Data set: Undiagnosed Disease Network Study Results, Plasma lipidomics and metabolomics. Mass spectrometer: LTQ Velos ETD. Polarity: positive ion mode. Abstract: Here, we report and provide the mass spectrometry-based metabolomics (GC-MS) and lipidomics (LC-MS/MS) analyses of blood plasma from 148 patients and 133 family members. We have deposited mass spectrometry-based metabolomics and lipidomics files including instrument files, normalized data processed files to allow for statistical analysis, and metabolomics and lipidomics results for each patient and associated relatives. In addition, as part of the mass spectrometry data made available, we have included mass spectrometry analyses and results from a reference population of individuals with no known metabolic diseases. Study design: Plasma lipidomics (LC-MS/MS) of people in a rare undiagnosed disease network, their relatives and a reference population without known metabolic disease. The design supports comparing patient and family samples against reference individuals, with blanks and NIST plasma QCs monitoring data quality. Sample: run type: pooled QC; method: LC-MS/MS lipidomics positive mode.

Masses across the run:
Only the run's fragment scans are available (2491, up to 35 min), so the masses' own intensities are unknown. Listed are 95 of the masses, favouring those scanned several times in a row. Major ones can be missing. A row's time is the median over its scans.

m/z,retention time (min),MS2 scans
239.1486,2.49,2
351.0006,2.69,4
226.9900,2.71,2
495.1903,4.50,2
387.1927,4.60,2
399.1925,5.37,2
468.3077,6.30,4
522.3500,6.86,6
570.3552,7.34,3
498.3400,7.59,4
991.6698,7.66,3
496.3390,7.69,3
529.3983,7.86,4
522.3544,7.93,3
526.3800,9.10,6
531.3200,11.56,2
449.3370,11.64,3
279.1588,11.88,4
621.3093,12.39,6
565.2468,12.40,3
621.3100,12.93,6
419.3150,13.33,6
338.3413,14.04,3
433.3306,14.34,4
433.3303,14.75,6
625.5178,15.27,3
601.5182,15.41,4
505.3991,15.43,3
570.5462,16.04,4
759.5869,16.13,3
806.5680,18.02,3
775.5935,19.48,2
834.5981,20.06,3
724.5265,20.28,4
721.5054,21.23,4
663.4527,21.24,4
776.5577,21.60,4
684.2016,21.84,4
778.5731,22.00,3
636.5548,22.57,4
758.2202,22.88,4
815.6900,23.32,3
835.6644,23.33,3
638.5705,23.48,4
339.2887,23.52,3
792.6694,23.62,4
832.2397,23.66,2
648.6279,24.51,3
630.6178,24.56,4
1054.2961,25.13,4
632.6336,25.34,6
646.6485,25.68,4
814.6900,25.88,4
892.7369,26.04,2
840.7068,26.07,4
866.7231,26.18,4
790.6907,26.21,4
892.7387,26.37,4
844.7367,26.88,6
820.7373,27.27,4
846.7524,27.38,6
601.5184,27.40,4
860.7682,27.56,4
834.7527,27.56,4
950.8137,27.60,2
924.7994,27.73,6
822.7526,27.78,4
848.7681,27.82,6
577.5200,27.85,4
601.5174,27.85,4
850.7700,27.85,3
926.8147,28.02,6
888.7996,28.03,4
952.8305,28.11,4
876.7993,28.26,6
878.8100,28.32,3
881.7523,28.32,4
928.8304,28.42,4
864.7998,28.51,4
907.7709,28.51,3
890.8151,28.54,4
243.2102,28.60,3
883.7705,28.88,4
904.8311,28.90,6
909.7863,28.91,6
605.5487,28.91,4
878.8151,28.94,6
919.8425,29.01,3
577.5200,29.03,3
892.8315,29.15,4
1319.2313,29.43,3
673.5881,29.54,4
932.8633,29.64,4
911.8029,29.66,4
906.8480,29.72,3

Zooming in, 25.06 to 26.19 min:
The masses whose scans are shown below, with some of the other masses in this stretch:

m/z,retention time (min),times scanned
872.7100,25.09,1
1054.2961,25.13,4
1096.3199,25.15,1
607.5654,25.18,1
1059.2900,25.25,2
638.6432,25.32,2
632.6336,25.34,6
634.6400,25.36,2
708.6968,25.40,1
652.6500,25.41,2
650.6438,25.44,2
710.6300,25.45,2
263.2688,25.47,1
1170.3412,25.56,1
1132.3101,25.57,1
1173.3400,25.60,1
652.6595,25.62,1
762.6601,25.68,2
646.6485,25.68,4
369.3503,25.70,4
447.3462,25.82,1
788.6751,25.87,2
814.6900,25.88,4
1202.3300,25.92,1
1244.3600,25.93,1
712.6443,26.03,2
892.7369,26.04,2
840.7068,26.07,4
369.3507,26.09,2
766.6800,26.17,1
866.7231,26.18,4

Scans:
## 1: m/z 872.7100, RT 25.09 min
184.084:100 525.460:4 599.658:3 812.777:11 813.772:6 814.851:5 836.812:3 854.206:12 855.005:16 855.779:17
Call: The ion is C50H99NO8P+. A better scan would help confirm this.

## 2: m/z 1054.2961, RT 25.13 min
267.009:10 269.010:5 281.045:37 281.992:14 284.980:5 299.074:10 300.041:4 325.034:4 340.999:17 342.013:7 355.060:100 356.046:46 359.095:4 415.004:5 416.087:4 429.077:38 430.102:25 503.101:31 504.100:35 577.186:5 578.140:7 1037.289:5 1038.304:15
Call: Reads as siloxane background ion. A better scan would help confirm this. (p = 0.93)

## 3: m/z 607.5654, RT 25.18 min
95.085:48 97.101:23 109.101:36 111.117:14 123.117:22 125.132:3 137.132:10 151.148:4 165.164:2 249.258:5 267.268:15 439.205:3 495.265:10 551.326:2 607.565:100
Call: The ion is C39H75O4+. (p = 1.00).
Annotated peaks:
- 607.565 precursor
- 267.268 C18H35O+
- 249.258 C18H33+
- 165.164 C12H21+
- 151.148 C11H19+
- 137.132 C10H17+
- 125.132 C9H17+
- 123.117 C9H15+
- 111.117 C8H15+
- 109.101 C8H13+
- 97.101 C7H13+
- 95.085 C7H11+

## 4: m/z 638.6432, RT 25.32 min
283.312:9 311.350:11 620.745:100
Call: The ion is C41H84NO3+. A better scan would help confirm this. Much of the strong signal is not assigned to this ion.

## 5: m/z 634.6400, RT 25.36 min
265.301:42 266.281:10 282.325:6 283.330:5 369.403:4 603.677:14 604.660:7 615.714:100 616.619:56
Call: Tentative composition C42H82NO2+. What was isolated is the M+2 isotope of that ion.

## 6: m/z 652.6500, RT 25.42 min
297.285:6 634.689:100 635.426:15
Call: Tentative composition C42H84NO3+. What was isolated is the M+2 isotope of that ion.

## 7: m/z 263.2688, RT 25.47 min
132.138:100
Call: Tentative composition C14H35N2O2+. (p = 0.74).
Annotated peaks:
- 132.138 C7H18NO+

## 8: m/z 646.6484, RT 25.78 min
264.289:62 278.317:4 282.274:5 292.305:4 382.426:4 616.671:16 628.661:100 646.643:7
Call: Tentative composition C43H84NO2+. A better scan would help confirm this. Much of the strong signal is not assigned to this ion.

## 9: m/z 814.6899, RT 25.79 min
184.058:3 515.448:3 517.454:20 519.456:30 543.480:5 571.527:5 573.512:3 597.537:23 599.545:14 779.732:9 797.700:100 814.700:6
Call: Tentative composition C51H92NO6+. Much of the strong signal is not assigned to this ion.

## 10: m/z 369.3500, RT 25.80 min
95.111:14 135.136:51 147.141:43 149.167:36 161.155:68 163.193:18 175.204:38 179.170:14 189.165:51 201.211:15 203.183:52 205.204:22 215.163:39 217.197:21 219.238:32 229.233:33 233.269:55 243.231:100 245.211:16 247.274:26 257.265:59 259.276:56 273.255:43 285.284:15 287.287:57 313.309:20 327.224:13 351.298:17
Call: Tentative composition C27H45+. A better scan would help confirm this. Much of the strong signal is not assigned to this ion.

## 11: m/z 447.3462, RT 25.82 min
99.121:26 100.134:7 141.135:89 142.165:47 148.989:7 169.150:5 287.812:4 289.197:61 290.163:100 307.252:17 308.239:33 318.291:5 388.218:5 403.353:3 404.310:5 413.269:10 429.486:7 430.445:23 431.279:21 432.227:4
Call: Tentative composition C28H47O4+. A better scan would help confirm this. Much of the strong signal is not assigned to this ion.

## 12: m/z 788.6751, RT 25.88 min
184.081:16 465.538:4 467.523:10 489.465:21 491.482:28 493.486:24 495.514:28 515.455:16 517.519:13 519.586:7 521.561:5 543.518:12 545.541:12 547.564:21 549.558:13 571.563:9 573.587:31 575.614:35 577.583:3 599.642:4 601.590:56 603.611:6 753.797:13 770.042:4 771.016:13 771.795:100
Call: Tentative composition C49H90NO6+. (p = 0.78).
Annotated peaks:
- 601.590 C41H77O2+
- 575.614 C40H79O+
- 549.558 C37H73O2+
- 519.586 C37H75+
- 495.514 C33H67O2+
- 491.482 C33H63O2+
- 489.465 C33H61O2+
- 184.081 C5H14NO6+

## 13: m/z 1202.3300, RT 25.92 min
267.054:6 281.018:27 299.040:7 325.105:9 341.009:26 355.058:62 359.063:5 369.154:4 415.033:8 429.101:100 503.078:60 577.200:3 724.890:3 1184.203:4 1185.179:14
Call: Reads as siloxane background ion. A better scan would help confirm this. (p = 0.93)

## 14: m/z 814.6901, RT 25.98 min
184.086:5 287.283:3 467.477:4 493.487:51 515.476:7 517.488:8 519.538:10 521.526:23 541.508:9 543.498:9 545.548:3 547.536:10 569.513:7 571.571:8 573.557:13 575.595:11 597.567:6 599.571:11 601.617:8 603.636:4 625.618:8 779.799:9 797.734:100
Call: Tentative composition C51H92NO6+.

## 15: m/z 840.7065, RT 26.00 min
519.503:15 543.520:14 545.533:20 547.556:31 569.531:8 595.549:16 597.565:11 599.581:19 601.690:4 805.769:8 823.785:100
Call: Tentative composition C53H94NO6+.

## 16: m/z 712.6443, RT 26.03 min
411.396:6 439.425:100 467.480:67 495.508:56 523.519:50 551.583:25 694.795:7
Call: The ion is C43H86NO6+. A better scan would help confirm this.

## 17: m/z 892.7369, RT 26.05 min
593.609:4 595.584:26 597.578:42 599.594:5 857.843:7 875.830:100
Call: Tentative composition C57H98NO6+. Much of the strong signal is not assigned to this ion.

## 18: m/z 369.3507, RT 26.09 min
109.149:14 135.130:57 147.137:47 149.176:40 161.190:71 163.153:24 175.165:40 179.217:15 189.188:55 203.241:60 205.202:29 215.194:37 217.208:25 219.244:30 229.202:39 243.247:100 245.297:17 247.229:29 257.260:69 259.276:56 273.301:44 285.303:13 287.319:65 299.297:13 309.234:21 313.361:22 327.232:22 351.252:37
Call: The ion is C27H45+. A better scan would help confirm this. Much of the strong signal is not assigned to this ion.

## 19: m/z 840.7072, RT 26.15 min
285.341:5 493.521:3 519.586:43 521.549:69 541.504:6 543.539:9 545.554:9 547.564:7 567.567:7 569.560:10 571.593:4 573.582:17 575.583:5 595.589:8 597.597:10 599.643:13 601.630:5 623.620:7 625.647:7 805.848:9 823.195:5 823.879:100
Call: Tentative composition C53H94NO6+. A better scan would help confirm this.

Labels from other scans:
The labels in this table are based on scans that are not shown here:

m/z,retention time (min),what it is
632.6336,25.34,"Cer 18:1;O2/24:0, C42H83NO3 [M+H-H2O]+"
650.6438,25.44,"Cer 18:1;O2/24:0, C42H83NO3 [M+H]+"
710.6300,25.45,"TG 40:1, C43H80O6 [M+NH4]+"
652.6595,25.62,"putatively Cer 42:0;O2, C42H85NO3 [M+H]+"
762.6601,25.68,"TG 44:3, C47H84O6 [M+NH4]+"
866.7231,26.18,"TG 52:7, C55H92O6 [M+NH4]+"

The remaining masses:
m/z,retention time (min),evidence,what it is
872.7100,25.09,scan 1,probably C50H99NO8P+
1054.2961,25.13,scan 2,probably a siloxane background ion
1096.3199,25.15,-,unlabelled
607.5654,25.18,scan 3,C39H75O4+
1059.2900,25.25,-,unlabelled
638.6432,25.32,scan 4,probably C41H84NO3+ (the spectrum may be mixed)
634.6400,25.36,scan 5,perhaps an isotope peak of C42H82NO2+
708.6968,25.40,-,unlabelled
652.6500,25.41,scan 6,perhaps an isotope peak of C42H84NO3+
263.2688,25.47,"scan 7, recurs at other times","tentatively C14H35N2O2+ (perhaps background, or a peak's tail)"
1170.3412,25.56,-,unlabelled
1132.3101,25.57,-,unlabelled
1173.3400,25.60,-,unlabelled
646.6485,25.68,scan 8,tentatively C43H84NO2+ (the spectrum may be mixed)
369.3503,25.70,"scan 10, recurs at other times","tentatively C27H45+ (the spectrum may be mixed) (perhaps background, or a peak's tail)"
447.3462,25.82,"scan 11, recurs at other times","tentatively C28H47O4+ (the spectrum may be mixed) (perhaps background, or a peak's tail)"
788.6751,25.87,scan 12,tentatively C49H90NO6+
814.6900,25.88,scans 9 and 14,tentatively C51H92NO6+ (the spectrum may be mixed)
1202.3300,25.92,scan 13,probably a siloxane background ion
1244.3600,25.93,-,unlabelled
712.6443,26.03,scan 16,probably C43H86NO6+
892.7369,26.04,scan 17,tentatively C57H98NO6+ (the spectrum may be mixed)
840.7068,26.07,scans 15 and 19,tentatively C53H94NO6+
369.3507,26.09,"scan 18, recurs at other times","probably C27H45+ (the spectrum may be mixed) (perhaps background, or a peak's tail)"
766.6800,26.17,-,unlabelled